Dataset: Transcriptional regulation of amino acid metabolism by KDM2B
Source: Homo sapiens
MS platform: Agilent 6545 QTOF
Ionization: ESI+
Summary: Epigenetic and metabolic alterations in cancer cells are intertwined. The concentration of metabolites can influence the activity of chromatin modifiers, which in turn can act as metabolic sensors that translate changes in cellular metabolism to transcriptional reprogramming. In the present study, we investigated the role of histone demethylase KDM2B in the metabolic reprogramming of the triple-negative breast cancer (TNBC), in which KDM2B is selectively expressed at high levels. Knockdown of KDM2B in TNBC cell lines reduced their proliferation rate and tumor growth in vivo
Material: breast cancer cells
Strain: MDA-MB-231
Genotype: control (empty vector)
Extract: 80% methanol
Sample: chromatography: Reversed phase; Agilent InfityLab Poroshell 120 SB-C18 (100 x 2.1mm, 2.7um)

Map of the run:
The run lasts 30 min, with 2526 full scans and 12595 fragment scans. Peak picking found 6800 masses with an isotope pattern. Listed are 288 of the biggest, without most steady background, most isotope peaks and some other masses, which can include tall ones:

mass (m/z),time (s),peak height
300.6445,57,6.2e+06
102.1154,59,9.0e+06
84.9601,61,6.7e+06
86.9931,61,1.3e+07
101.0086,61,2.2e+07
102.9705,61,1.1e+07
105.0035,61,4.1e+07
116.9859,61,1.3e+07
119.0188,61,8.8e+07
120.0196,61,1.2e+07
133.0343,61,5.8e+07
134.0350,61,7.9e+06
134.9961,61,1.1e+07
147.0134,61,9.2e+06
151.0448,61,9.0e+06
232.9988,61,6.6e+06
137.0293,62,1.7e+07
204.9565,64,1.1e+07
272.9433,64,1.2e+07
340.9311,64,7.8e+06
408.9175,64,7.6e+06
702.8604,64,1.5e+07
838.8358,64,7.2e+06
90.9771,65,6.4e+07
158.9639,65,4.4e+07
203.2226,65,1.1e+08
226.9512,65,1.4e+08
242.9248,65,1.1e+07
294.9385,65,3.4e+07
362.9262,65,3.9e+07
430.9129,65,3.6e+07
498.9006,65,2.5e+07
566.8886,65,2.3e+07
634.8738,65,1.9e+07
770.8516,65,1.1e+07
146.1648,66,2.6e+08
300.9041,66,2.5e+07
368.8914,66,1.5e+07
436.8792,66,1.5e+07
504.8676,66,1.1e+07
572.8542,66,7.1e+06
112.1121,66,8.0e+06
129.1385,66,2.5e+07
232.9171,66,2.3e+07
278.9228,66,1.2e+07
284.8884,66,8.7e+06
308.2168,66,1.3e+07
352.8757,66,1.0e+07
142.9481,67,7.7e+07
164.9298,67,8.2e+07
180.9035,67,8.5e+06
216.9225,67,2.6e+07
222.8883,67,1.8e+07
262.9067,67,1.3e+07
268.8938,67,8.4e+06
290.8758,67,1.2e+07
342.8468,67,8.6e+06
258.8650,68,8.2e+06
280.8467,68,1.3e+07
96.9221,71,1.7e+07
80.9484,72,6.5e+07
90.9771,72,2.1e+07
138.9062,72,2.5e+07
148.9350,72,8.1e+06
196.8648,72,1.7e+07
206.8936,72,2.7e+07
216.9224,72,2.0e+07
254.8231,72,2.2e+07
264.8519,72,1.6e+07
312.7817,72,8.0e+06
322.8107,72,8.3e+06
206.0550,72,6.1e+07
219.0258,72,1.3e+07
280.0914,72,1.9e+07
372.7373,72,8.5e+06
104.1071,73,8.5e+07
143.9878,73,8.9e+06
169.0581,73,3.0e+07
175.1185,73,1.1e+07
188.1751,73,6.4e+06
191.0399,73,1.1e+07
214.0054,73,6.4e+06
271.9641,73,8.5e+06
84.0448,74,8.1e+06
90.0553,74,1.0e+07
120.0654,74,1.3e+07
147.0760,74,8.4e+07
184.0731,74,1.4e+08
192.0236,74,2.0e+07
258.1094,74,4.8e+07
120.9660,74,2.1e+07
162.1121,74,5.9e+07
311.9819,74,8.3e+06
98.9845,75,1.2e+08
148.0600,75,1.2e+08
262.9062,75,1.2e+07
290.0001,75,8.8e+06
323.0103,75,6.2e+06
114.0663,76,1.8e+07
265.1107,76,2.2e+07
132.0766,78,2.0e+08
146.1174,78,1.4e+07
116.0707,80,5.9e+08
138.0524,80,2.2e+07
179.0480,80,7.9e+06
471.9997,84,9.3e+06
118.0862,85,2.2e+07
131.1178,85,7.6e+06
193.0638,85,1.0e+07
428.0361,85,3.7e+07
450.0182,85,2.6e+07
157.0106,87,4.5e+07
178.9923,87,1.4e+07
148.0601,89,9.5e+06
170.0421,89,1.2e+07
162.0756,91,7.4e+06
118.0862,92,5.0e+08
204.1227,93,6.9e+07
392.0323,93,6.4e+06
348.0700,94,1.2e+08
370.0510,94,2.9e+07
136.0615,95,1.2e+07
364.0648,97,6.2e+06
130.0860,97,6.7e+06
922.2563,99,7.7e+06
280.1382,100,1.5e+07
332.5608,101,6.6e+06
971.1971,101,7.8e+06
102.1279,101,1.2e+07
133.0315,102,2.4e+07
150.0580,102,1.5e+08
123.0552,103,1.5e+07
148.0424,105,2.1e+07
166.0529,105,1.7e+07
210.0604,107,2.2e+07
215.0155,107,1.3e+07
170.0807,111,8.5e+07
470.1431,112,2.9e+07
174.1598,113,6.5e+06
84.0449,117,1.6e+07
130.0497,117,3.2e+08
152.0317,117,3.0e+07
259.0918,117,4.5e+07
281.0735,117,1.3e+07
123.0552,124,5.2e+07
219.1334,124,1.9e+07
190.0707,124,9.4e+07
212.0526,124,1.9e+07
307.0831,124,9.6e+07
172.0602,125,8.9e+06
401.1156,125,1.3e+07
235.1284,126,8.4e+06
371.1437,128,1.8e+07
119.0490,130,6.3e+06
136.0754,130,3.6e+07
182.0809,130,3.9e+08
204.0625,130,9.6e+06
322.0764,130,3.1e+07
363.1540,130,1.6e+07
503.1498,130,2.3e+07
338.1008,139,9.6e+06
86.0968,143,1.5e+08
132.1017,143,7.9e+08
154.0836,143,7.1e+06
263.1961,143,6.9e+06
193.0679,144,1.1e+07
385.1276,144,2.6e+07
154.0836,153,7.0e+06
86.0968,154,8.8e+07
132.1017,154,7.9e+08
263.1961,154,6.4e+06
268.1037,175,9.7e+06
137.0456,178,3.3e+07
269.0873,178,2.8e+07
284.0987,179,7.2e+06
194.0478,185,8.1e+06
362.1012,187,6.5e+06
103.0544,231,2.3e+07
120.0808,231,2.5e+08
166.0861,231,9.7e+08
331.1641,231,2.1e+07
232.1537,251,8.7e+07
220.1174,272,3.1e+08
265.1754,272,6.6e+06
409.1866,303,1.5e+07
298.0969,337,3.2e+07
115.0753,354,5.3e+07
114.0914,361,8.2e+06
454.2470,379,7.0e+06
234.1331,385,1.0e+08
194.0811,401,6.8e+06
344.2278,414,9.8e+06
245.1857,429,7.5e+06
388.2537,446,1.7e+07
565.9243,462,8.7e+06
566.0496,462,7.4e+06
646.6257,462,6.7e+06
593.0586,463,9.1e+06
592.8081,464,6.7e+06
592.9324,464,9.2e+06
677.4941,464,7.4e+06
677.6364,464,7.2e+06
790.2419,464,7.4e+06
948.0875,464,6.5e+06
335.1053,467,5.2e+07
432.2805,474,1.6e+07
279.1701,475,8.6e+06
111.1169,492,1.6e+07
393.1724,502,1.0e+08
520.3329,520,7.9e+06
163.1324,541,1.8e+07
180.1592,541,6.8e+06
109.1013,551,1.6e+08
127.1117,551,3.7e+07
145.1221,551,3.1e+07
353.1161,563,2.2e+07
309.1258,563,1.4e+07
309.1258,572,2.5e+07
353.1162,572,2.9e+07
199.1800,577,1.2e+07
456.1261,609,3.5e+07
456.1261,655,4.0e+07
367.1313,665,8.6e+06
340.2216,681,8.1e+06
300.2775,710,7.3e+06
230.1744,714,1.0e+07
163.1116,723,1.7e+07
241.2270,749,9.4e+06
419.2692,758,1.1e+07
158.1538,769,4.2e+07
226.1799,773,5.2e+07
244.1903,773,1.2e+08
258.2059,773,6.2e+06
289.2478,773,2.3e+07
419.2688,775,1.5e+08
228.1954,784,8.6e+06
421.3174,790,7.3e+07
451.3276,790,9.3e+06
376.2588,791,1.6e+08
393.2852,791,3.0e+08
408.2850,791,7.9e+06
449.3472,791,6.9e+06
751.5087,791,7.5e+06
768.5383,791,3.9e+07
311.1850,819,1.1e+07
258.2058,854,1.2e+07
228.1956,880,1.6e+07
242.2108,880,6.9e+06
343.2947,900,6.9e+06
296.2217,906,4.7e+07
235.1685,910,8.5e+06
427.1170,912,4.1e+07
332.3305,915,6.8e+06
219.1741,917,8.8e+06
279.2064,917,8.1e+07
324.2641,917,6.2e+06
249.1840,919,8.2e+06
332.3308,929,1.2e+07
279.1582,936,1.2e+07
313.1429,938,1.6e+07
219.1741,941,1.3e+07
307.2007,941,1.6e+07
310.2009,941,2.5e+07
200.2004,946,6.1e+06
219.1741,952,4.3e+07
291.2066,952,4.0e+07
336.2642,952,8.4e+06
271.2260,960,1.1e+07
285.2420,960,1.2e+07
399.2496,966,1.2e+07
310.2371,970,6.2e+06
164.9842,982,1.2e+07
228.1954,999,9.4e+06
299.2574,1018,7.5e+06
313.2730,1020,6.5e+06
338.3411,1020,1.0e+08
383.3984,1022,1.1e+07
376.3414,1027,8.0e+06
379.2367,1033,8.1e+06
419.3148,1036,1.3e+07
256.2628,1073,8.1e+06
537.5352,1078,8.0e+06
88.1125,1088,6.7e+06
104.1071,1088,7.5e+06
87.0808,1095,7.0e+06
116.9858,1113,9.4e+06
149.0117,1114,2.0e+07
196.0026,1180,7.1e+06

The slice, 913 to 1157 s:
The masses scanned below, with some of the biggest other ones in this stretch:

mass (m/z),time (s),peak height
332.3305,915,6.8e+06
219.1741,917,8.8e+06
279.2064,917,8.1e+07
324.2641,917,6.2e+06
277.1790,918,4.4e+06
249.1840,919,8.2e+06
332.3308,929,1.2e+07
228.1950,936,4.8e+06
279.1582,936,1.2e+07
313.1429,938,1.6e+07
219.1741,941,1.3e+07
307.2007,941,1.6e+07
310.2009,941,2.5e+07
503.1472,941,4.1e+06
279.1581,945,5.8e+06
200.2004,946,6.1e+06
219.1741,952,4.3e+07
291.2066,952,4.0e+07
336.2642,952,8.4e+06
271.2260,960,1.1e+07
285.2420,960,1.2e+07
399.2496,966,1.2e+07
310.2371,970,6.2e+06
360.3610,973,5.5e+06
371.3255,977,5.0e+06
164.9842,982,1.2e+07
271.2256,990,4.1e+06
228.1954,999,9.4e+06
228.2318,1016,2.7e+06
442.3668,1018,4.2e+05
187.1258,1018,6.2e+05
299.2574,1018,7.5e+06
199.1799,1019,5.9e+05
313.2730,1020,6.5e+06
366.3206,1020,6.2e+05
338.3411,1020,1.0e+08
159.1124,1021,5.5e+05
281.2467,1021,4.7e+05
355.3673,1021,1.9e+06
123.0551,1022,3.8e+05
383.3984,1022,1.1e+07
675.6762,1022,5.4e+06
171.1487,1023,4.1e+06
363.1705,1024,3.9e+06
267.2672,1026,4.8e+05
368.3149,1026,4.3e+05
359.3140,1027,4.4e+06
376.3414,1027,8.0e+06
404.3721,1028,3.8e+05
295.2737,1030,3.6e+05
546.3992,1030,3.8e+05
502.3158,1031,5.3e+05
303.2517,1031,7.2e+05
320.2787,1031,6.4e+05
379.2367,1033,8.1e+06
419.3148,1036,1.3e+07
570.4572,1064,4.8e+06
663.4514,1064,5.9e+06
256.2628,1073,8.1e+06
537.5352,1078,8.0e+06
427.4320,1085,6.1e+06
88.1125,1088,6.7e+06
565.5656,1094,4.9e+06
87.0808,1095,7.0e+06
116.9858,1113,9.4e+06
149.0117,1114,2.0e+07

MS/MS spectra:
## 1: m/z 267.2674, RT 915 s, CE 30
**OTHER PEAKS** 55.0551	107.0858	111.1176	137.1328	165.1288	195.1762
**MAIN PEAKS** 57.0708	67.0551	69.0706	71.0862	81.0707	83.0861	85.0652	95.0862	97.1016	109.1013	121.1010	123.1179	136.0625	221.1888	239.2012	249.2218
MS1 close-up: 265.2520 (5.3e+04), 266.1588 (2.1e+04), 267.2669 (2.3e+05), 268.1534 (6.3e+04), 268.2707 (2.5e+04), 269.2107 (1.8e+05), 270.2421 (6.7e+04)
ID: Ion C18H35O+, likely [M+H]+ of C18H34O; structure open.
Peaks: 137.1328 C10H17+ loss of C8H18O | 123.1179 C9H15+ loss of C9H20O | 121.1010 C9H13+ | 111.1176 C8H15+ loss of C10H20O | 109.1013 C8H13+ loss of C10H22O | 107.0858 C8H11+ | 97.1016 C7H13+ loss of C11H22O | 95.0862 C7H11+ loss of C11H24O | 85.0652 C5H9O+ loss of C13H26 | 83.0861 C6H11+ loss of C12H24O | 81.0707 C6H9+ loss of C12H26O | 71.0862 C5H11+ loss of C13H24O | 69.0706 C5H9+ loss of C13H26O | 67.0551 C5H7+ | 57.0708 C4H9+ | 55.0551 C4H7+

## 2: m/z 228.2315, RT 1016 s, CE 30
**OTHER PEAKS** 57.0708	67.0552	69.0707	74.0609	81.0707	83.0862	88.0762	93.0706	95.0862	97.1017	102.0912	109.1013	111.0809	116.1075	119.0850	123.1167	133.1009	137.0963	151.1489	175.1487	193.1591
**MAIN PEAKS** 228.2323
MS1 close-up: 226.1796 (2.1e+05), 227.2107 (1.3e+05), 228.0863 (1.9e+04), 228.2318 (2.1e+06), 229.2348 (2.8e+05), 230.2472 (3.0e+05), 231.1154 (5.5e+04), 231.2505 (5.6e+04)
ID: Ion C14H30NO+, likely [M+H]+ of C14H29NO; structure open.
Peaks: 228.2323 C14H30NO+ (precursor) | 151.1489 C11H19+ | 123.1167 C9H15+ | 116.1075 C6H14NO+ loss of C8H16 | 111.0809 C7H11O+ | 109.1013 C8H13+ | 102.0912 C5H12NO+ loss of C9H18 | 97.1017 C7H13+ loss of C7H17NO | 95.0862 C7H11+ | 93.0706 C7H9+ | 88.0762 C4H10NO+ loss of C10H20 | 83.0862 C6H11+ loss of C8H19NO | 81.0707 C6H9+ | 74.0609 C3H8NO+ loss of C11H22 | 69.0707 C5H9+ loss of C9H21NO | 67.0552 C5H7+ | 57.0708 C4H9+ loss of C10H21NO
Chance of each structure for C14H29NO [M+H]+: 2-aminotetradec-3-en-1-ol, CCCCCCCCCCC=CC(N)CO (0.27) | none of these (0.73)

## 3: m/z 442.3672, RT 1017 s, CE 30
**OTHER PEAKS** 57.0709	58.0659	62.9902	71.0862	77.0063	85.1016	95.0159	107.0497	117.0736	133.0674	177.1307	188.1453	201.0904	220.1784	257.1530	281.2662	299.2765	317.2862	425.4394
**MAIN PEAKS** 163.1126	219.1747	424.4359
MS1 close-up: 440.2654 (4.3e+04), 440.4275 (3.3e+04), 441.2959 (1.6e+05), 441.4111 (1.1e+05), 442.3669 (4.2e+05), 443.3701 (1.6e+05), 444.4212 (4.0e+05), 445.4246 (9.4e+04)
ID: Ion C29H48NO2+, likely [M+NH4]+ of C29H44O2; structure open.
Peaks: 219.1747 C15H23O+ | 163.1126 C11H15O+ | 107.0497 C7H7O+ | 85.1016 C6H13+ | 71.0862 C5H11+ | 57.0709 C4H9+
Chance of each structure for C29H44O2 [M+NH4]+: Antioxidant 702, CC(C)(C)c1cc(Cc2cc(C(C)(C)C)c(O)c(C(C)(C)C)c2)cc(C(C)(C)C)c1O (0.14) | CC(C)(C)c1cc(Cc2cc(C(C)(C)C)cc(C(C)(C)C)c2O)c(O)c(C(C)(C)C)c1 (0.14) | none of these (0.72)

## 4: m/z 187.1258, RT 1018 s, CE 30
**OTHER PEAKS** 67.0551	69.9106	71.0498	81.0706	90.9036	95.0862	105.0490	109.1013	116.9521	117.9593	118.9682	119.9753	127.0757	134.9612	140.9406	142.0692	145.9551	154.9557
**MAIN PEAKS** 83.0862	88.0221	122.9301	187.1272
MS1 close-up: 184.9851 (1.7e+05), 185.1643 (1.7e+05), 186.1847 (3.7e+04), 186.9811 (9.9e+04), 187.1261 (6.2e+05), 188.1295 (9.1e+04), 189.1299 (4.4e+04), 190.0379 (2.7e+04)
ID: Tentatively 3-cyclohexyl-1,1-dimethylthiourea, CN(C)C(=S)NC1CCCCC1 (C9H18N2S, [M+H]+).
Peaks: 187.1272 C9H19N2S+ (precursor) | 142.0692 C7H12NS+ loss of C2H7N | 109.1013 C8H13+ loss of CH6N2S | 88.0221 C3H6NS+ loss of C6H13N | 83.0862 C6H11+ loss of C3H8N2S
Chance of each structure for C9H18N2S [M+H]+: 3-cyclohexyl-1,1-dimethylthiourea, CN(C)C(=S)NC1CCCCC1 (0.62) | none of these (0.38)

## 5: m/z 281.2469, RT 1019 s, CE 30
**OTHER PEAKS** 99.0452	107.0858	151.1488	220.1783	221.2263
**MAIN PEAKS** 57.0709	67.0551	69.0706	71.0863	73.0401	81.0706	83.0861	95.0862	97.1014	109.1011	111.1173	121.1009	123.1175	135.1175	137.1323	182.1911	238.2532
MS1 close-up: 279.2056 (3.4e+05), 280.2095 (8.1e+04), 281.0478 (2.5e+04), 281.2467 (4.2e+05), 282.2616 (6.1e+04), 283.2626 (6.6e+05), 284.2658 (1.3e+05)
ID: Ion formula C18H33O2+; adduct and structure open. This ion alone may not settle the call.
Peaks: 221.2263 C16H29+ loss of C2H4O2 | 151.1488 C11H19+ loss of C7H14O2 | 137.1323 C10H17+ loss of C8H16O2 | 135.1175 C10H15+ loss of C8H18O2 | 123.1175 C9H15+ loss of C9H18O2 | 121.1009 C9H13+ loss of C9H20O2 | 111.1173 C8H15+ loss of C10H18O2 | 109.1011 C8H13+ loss of C10H20O2 | 107.0858 C8H11+ loss of C10H22O2 | 99.0452 C5H7O2+ loss of C13H26 | 97.1014 C7H13+ loss of C11H20O2 | 95.0862 C7H11+ loss of C11H22O2 | 83.0861 C6H11+ loss of C12H22O2 | 81.0706 C6H9+ | 71.0863 C5H11+ | 69.0706 C5H9+ | 67.0551 C5H7+ | 57.0709 C4H9+

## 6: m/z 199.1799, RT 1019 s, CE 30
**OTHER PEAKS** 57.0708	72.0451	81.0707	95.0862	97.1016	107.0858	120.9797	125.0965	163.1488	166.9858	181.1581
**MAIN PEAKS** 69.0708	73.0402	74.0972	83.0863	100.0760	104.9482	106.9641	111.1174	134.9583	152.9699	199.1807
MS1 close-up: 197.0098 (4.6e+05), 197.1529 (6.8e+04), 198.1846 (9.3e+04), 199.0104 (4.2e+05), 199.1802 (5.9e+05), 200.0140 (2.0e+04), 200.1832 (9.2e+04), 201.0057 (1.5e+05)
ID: Ion C11H23N2O+, likely [M+H]+ of C11H22N2O; structure open.
Peaks: 199.1807 C11H23N2O+ (precursor) | 125.0965 C8H13O+ loss of C3H10N2 | 111.1174 C8H15+ loss of C3H8N2O | 107.0858 C8H11+ | 100.0760 C5H10NO+ loss of C6H13N | 97.1016 C7H13+ loss of C4H10N2O | 95.0862 C7H11+ loss of C4H12N2O | 83.0863 C6H11+ loss of C5H12N2O | 81.0707 C6H9+ loss of C5H14N2O | 74.0972 C4H12N+ loss of C7H11NO | 73.0402 C2H5N2O+ loss of C9H18 | 72.0451 C3H6NO+ loss of C8H17N | 69.0708 C5H9+ loss of C6H14N2O | 57.0708 C4H9+ loss of C7H14N2O
Chance of each structure for C11H22N2O [M+H]+: 3-cyclohexyl-1,1-diethylurea, CCN(CC)C(=O)NC1CCCCC1 (0.10) | none of these (0.90)

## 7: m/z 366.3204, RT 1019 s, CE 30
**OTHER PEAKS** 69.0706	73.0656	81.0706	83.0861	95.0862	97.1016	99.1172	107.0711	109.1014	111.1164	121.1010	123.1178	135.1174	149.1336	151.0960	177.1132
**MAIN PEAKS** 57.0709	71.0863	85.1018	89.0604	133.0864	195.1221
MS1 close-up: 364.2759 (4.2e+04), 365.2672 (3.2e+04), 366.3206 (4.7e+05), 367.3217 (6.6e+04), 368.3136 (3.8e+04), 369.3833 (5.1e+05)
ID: Ion C19H44NO5+, likely [M+NH4]+ of C19H40O5; structure open.
Peaks: 151.0960 C6H15O4+ | 135.1174 C10H15+ | 109.1014 C8H13+ | 107.0711 C4H11O3+ | 97.1016 C7H13+ | 95.0862 C7H11+ | 85.1018 C6H13+ | 83.0861 C6H11+ | 71.0863 C5H11+ | 57.0709 C4H9+
Chance of each structure for C19H40O5 [M+NH4]+: 2-[2-[2-(2-undecoxyethoxy)ethoxy]ethoxy]ethanol, CCCCCCCCCCCOCCOCCOCCOCCO (0.50) | 2-[2-[2-[2-(9-methyldecoxy)ethoxy]ethoxy]ethoxy]ethanol, CC(C)CCCCCCCCOCCOCCOCCOCCO (0.04) | none of these (0.46)

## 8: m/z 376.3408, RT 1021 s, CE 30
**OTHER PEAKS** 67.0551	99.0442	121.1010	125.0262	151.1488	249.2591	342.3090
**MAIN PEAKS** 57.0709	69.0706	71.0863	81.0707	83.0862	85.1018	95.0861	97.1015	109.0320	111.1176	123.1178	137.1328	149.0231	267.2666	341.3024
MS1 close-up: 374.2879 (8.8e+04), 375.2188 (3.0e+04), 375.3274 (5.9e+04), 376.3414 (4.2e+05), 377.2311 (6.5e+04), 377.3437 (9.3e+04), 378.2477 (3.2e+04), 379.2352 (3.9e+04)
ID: Ion formula C21H46NO4+; adduct and structure open.
Peaks: 249.2591 C18H33+ | 151.1488 C11H19+ | 137.1328 C10H17+ | 123.1178 C9H15+ | 121.1010 C9H13+ | 111.1176 C8H15+ | 99.0442 C5H7O2+ | 97.1015 C7H13+ | 95.0861 C7H11+ | 85.1018 C6H13+ | 83.0862 C6H11+ | 81.0707 C6H9+ | 71.0863 C5H11+ | 69.0706 C5H9+ | 67.0551 C5H7+ | 57.0709 C4H9+

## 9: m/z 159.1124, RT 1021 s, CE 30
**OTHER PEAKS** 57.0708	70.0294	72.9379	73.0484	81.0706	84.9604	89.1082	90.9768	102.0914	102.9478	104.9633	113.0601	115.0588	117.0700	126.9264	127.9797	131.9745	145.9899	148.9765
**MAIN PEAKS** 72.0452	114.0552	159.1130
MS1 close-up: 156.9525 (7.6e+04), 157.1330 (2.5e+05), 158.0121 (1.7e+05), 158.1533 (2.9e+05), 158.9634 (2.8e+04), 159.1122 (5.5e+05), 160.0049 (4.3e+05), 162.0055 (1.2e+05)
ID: Tentatively N,N-dimethylmorpholine-4-carboxamide, CN(C)C(=O)N1CCOCC1 (C7H14N2O2, [M+H]+).
Peaks: 159.1130 C7H15N2O2+ (precursor) | 114.0552 C5H8NO2+ loss of C2H7N | 102.0914 C5H12NO+ loss of C2H3NO | 72.0452 C3H6NO+ loss of C4H9NO
Chance of each structure for C7H14N2O2 [M+H]+: N,N-dimethylmorpholine-4-carboxamide, CN(C)C(=O)N1CCOCC1 (0.55) | none of these (0.45)

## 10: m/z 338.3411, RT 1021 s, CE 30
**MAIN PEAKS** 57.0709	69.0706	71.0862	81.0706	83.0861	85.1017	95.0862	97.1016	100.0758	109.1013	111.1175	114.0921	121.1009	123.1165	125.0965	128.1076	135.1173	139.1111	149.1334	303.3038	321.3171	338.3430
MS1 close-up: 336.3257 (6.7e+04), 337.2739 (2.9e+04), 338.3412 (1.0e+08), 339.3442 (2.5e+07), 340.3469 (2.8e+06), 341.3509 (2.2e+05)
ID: Ion formula C22H44NO+; adduct and structure open.
Peaks: 338.3430 C22H44NO+ (precursor) | 321.3171 C22H41O+ loss of NH3 | 149.1334 C11H17+ | 135.1173 C10H15+ | 128.1076 C7H14NO+ | 125.0965 C8H13O+ | 123.1165 C9H15+ | 121.1009 C9H13+ | 114.0921 C6H12NO+ | 111.1175 C8H15+ | 109.1013 C8H13+ | 100.0758 C5H10NO+ | 97.1016 C7H13+ | 95.0862 C7H11+ | 85.1017 C6H13+ | 83.0861 C6H11+ | 81.0706 C6H9+ | 71.0862 C5H11+ | 69.0706 C5H9+ | 57.0709 C4H9+

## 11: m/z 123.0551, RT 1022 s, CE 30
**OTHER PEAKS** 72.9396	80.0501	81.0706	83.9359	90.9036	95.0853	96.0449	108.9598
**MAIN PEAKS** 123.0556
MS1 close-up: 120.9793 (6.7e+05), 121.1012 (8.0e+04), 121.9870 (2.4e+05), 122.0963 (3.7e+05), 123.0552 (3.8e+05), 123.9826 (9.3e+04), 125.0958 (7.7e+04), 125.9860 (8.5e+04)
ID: Ion formula C6H7N2O+; adduct and structure open. This scan alone may not settle the call.

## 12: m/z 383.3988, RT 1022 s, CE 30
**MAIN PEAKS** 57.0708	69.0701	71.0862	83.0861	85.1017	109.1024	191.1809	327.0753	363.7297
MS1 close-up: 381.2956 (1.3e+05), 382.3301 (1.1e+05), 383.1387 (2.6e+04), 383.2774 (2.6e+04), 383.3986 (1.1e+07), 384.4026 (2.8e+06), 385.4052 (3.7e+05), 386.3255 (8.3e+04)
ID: Best ion formula, uncertain: C24H51N2O+. This scan alone may not settle the call.
Peaks: 191.1809 C14H23+ | 109.1024 C8H13+ | 85.1017 C6H13+ | 83.0861 C6H11+ | 71.0862 C5H11+ | 69.0701 C5H9+ | 57.0708 C4H9+

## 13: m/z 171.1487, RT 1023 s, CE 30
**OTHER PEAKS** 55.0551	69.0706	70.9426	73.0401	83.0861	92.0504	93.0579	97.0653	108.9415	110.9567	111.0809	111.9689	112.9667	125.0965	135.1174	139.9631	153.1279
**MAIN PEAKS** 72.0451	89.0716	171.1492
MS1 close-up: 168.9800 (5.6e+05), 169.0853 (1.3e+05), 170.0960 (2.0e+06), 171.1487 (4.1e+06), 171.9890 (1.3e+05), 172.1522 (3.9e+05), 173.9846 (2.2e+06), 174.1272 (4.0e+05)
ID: Tentatively 3-Cyclohexyl-1,1-dimethylurea, CN(C)C(=O)NC1CCCCC1 (C9H18N2O, [M+H]+).
Peaks: 171.1492 C9H19N2O+ (precursor) | 92.0504 C6H6N+ | 89.0716 C3H9N2O+ loss of C6H10 | 83.0861 C6H11+ loss of C3H8N2O | 72.0451 C3H6NO+ loss of C6H13N
Chance of each structure for C9H18N2O [M+H]+: 3-Cyclohexyl-1,1-dimethylurea, CN(C)C(=O)NC1CCCCC1 (0.65) | none of these (0.35)

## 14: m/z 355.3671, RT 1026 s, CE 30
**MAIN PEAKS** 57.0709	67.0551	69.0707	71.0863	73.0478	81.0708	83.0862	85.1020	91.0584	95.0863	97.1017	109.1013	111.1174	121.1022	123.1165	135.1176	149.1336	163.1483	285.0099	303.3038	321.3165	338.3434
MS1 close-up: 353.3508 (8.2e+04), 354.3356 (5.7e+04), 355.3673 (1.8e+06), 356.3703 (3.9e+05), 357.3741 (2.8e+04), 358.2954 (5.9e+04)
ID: Appears at about the same time as scan 10, and together they fit one molecule, C22H43NO, as [M+H]+ there and [M+NH4]+ here. Tentatively the lipid FA 22:1 amide (C22H43NO, [M+NH4]+).
Peaks: 338.3434 C22H44NO+ loss of NH3 | 163.1483 C12H19+ | 149.1336 C11H17+ | 135.1176 C10H15+ | 123.1165 C9H15+ | 121.1022 C9H13+ | 111.1174 C8H15+ | 109.1013 C8H13+ | 97.1017 C7H13+ | 95.0863 C7H11+ | 85.1020 C6H13+ | 83.0862 C6H11+ | 81.0708 C6H9+ | 71.0863 C5H11+ | 69.0707 C5H9+ | 67.0551 C5H7+ | 57.0709 C4H9+

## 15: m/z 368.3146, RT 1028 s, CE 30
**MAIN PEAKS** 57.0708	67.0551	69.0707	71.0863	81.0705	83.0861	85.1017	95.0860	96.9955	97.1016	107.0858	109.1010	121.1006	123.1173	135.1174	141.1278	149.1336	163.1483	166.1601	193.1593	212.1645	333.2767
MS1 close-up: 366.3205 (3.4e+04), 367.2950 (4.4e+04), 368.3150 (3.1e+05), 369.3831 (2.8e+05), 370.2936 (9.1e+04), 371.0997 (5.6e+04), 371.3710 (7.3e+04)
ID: Ion C22H42NO3+, likely [M+H]+ of C22H41NO3; structure open.
Peaks: 212.1645 C12H22NO2+ loss of C10H20O | 193.1593 C13H21O+ loss of C9H21NO2 | 166.1601 C11H20N+ | 163.1483 C12H19+ | 149.1336 C11H17+ | 141.1278 C9H17O+ | 135.1174 C10H15+ | 123.1173 C9H15+ | 121.1006 C9H13+ | 109.1010 C8H13+ | 107.0858 C8H11+ | 97.1016 C7H13+ | 95.0860 C7H11+ | 85.1017 C6H13+ | 83.0861 C6H11+ | 81.0705 C6H9+ | 71.0863 C5H11+ | 69.0707 C5H9+ | 67.0551 C5H7+ | 57.0708 C4H9+

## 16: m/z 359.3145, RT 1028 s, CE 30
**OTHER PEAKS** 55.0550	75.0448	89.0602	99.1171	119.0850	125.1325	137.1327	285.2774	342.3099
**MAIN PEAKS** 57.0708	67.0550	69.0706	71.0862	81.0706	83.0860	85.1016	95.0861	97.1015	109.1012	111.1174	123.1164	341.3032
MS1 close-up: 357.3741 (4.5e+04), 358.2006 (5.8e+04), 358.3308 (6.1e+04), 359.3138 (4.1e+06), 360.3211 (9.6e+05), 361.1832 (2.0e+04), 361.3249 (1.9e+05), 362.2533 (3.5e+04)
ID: Lipid MG 18:0 (C21H42O4, [M+H]+), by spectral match.
Peaks: 137.1327 C10H17+ | 123.1164 C9H15+ | 111.1174 C8H15+ | 109.1012 C8H13+ | 99.1171 C7H15+ | 97.1015 C7H13+ | 95.0861 C7H11+ | 85.1016 C6H13+ | 83.0860 C6H11+ | 81.0706 C6H9+ | 75.0448 C3H7O2+ | 71.0862 C5H11+ | 69.0706 C5H9+ | 67.0550 C5H7+ | 57.0708 C4H9+ | 55.0550 C4H7+

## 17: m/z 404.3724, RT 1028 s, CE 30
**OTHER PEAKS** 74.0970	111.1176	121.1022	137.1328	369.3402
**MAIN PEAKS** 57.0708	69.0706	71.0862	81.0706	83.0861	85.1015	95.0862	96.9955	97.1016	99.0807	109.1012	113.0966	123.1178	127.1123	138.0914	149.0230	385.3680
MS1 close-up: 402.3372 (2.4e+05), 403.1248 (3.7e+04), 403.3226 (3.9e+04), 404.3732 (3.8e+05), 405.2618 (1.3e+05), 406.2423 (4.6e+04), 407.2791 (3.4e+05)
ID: Best ion formula, uncertain: C23H50NO4+.
Peaks: 137.1328 C10H17+ | 127.1123 C8H15O+ | 123.1178 C9H15+ | 121.1022 C9H13+ | 113.0966 C7H13O+ | 111.1176 C8H15+ | 109.1012 C8H13+ | 99.0807 C6H11O+ | 97.1016 C7H13+ | 95.0862 C7H11+ | 85.1015 C6H13+ | 83.0861 C6H11+ | 81.0706 C6H9+ | 71.0862 C5H11+ | 69.0706 C5H9+ | 57.0708 C4H9+

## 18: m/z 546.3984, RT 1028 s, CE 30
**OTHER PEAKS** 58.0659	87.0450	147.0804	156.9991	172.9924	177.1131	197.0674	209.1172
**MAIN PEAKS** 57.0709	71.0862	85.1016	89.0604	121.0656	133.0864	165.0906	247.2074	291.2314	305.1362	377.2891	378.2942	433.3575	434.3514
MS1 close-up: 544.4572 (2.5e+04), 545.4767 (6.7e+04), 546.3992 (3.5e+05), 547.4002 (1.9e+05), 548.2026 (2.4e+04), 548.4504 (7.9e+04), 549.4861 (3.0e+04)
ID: Best ion formula, uncertain: C29H56NO8+. Likely class: Phenol ethers.
Peaks: 433.3575 C27H47NO3+• | 247.2074 C17H27O+ | 209.1172 C12H17O3+ | 165.0906 C10H13O2+ | 147.0804 C10H11O+ | 121.0656 C8H9O+ | 87.0450 C4H7O2+ | 85.1016 C6H13+ | 71.0862 C5H11+ | 57.0709 C4H9+

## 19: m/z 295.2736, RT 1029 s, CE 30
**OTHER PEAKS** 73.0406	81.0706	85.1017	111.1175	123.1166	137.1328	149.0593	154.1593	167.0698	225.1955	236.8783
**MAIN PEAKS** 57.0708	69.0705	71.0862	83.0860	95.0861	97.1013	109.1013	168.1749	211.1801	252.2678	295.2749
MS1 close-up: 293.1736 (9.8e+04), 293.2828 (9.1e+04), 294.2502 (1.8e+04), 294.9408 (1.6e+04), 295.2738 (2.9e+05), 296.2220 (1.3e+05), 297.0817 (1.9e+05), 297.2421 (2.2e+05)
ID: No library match. No confident formula. By mass alone: 168.1749 C11H22N+, 154.1593 C10H20N+, 137.1328 C10H17+, 111.1175 C8H15+, 109.1013 C8H13+, 97.1013 C7H13+, 95.0861 C7H11+, 85.1017 C6H13+, 83.0860 C6H11+, 81.0706 C6H9+, 71.0862 C5H11+, 69.0705 C5H9+.

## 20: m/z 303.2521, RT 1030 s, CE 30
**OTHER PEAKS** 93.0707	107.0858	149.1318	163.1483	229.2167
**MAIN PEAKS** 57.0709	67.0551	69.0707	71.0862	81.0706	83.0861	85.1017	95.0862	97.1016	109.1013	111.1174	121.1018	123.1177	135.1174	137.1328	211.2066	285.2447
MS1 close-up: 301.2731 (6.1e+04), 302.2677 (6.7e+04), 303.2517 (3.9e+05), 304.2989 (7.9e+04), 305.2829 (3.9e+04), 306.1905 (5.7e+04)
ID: Ion C17H35O4+, likely [M+H]+ of C17H34O4; structure open.
Peaks: 229.2167 C14H29O2+ loss of C3H6O2 | 211.2066 C14H27O+ loss of C3H8O3 | 163.1483 C12H19+ | 137.1328 C10H17+ | 135.1174 C10H15+ | 123.1177 C9H15+ | 121.1018 C9H13+ | 111.1174 C8H15+ loss of C9H20O4 | 109.1013 C8H13+ | 107.0858 C8H11+ | 97.1016 C7H13+ | 95.0862 C7H11+ | 93.0707 C7H9+ | 85.1017 C6H13+ | 83.0861 C6H11+ | 81.0706 C6H9+ | 71.0862 C5H11+ | 69.0707 C5H9+ | 67.0551 C5H7+ | 57.0709 C4H9+

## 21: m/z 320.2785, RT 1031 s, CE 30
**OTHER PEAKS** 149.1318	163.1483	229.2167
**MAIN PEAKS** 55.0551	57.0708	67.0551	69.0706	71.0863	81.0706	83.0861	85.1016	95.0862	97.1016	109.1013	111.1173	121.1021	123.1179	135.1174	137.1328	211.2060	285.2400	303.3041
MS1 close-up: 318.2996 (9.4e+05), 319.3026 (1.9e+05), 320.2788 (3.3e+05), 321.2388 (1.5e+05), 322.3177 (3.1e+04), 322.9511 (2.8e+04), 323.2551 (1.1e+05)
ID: Appears at about the same time as scan 20, and together they fit one molecule, C17H34O4, as [M+H]+ there and [M+NH4]+ here. That would make the ion C17H38NO4+.
Peaks: 229.2167 C14H29O2+ loss of C3H9NO2 | 211.2060 C14H27O+ | 163.1483 C12H19+ | 137.1328 C10H17+ | 135.1174 C10H15+ | 123.1179 C9H15+ | 121.1021 C9H13+ | 111.1173 C8H15+ | 109.1013 C8H13+ | 97.1016 C7H13+ | 95.0862 C7H11+ | 85.1016 C6H13+ | 83.0861 C6H11+ | 81.0706 C6H9+ | 71.0863 C5H11+ | 69.0706 C5H9+ | 67.0551 C5H7+ | 57.0708 C4H9+ | 55.0551 C4H7+

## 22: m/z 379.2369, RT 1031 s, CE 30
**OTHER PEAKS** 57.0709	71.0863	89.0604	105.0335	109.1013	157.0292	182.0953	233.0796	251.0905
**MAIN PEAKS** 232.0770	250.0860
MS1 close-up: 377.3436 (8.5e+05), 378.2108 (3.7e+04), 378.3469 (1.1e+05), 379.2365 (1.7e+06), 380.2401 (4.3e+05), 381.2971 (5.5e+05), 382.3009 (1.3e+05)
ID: C24H27NO2, seen as [M+NH4]+; assigned to Octocrylene, CCCCC(CC)COC(=O)C(C#N)=C(c1ccccc1)c1ccccc1. Much of the strong signal is not assigned to this ion.

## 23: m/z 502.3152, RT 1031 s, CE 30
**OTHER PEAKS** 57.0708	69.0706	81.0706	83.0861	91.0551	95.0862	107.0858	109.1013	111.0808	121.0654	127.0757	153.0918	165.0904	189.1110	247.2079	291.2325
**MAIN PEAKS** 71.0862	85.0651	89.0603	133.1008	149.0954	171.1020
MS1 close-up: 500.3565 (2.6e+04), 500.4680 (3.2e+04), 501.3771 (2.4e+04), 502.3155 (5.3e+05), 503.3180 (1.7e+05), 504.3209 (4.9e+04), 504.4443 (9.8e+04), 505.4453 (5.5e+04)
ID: Tentatively CCCc1ccc(C2OC(C(O)CO)C3OC(c4ccc(CCC)cc4)OC(CCC)C3O2)cc1 (C29H40O6, [M+NH4]+).
Peaks: 291.2325 C19H31O2+ | 171.1020 C9H15O3+ | 153.0918 C9H13O2+ | 133.1008 C10H13+ | 127.0757 C7H11O2+ | 121.0654 C8H9O+ | 111.0808 C7H11O+ | 109.1013 C8H13+ | 107.0858 C8H11+ | 95.0862 C7H11+ | 91.0551 C7H7+ | 85.0651 C5H9O+ | 83.0861 C6H11+ | 81.0706 C6H9+ | 71.0862 C5H11+ | 69.0706 C5H9+ | 57.0708 C4H9+
Chance of each structure for C29H40O6 [M+NH4]+: CCCc1ccc(C2OC(C(O)CO)C3OC(c4ccc(CCC)cc4)OC(CCC)C3O2)cc1 (0.56) | none of these (0.44)

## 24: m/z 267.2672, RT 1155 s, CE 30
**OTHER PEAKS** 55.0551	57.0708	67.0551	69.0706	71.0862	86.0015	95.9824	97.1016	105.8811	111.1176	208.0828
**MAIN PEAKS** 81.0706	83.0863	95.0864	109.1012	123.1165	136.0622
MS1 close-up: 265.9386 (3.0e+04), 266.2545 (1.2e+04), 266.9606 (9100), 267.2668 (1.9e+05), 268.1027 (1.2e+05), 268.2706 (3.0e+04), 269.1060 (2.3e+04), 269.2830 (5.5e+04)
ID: Ion C18H35O+, likely [M+H]+ of C18H34O; structure open.
Peaks: 123.1165 C9H15+ loss of C9H20O | 111.1176 C8H15+ loss of C10H20O | 109.1012 C8H13+ loss of C10H22O | 97.1016 C7H13+ loss of C11H22O | 95.0864 C7H11+ loss of C11H24O | 83.0863 C6H11+ loss of C12H24O | 81.0706 C6H9+ loss of C12H26O | 71.0862 C5H11+ loss of C13H24O | 69.0706 C5H9+ loss of C13H26O | 67.0551 C5H7+ | 57.0708 C4H9+ | 55.0551 C4H7+

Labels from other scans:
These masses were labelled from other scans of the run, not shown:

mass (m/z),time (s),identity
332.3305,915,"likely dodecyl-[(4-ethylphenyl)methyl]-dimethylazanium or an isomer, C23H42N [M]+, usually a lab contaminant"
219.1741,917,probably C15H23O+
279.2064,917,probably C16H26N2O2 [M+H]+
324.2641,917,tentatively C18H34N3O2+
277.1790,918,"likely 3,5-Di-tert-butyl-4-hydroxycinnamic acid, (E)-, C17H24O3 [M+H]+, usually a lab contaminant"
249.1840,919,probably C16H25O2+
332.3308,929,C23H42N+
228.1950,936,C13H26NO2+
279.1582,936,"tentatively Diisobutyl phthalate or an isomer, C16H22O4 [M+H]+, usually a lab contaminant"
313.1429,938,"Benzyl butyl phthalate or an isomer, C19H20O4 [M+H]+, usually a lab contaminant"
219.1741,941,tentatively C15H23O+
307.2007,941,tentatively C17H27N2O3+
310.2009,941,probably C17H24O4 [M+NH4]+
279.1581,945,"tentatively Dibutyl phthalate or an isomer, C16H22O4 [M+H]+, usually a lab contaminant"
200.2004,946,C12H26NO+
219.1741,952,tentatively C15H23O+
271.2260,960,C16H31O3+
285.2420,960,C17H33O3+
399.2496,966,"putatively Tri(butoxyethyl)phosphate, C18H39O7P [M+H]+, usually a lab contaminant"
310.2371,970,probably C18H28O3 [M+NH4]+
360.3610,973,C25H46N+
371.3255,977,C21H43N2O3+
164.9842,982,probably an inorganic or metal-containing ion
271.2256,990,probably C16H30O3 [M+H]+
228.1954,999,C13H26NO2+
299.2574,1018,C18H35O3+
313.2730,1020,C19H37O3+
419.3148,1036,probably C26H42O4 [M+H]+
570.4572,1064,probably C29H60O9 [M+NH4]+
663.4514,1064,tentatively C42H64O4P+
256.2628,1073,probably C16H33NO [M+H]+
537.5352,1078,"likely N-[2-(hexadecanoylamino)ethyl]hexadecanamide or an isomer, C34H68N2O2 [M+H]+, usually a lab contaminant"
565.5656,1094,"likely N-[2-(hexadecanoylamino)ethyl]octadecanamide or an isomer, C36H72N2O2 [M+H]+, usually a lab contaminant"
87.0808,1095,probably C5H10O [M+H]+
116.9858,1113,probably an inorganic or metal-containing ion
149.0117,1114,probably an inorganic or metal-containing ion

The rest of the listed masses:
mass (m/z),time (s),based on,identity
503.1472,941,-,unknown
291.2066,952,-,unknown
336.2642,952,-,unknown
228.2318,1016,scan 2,probably C14H29NO [M+H]+
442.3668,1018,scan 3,probably C29H44O2 [M+NH4]+
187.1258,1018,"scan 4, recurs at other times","tentatively 3-cyclohexyl-1,1-dimethylthiourea, C9H18N2S [M+H]+ (perhaps background, or a peak's tail)"
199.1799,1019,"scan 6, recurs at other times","probably C11H22N2O [M+H]+ (perhaps background, or a peak's tail)"
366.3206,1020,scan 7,probably C19H40O5 [M+NH4]+
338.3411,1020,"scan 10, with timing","probably [M+H]+ of the molecule that gives 355.3673 (tentatively FA 22:1 amide), usually a lab contaminant"
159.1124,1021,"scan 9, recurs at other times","tentatively N,N-dimethylmorpholine-4-carboxamide, C7H14N2O2 [M+H]+ (perhaps background, or a peak's tail)"
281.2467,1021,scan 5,probably C18H33O2+
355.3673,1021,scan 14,"tentatively FA 22:1 amide, C22H43NO [M+NH4]+, usually a lab contaminant"
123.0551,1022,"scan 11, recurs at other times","probably C6H7N2O+ (perhaps background, or a peak's tail)"
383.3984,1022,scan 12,tentatively C24H51N2O+
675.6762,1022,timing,"probably [2M+H]+ of the molecule that gives 355.3673 (tentatively FA 22:1 amide), usually a lab contaminant"
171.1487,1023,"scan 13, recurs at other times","tentatively 3-Cyclohexyl-1,1-dimethylurea, C9H18N2O [M+H]+ (perhaps background, or a peak's tail)"
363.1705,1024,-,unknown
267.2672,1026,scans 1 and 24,probably C18H34O [M+H]+
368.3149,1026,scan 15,probably C22H41NO3 [M+H]+
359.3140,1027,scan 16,"putatively MG 18:0, C21H42O4 [M+H]+"
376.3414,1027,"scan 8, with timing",probably [M+NH4]+ of the molecule that gives 359.3140 (putatively MG 18:0)
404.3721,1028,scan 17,tentatively C23H50NO4+
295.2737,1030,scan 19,unknown
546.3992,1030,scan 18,tentatively C29H56NO8+
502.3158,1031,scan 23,"tentatively CCCc1ccc(C2OC(C(O)CO)C3OC(c4ccc(CCC)cc4)OC(CCC)C3O2)cc1, C29H40O6 [M+NH4]+"
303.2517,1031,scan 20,probably C17H34O4 [M+H]+
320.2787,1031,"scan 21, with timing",probably [M+NH4]+ of the molecule that gives 303.2517 (C17H34O4)
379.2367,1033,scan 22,"likely Octocrylene, C24H27NO2 [M+NH4]+ (the spectrum may be mixed), usually a lab contaminant"
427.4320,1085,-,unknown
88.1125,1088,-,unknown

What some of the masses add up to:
- At 1021 s, 3 masses probably come from one molecule, tentatively FA 22:1 amide (C22H43NO), usually a lab contaminant: 355.3673 [M+NH4]+, 338.3411 [M+H]+ and 675.6762 [2M+H]+.
- At 1027 s, 2 masses probably come from one molecule, putatively MG 18:0 (C21H42O4): 359.3140 [M+H]+ and 376.3414 [M+NH4]+.
- At 1031 s, 2 masses probably come from one molecule, C17H34O4: 303.2517 [M+H]+ and 320.2787 [M+NH4]+.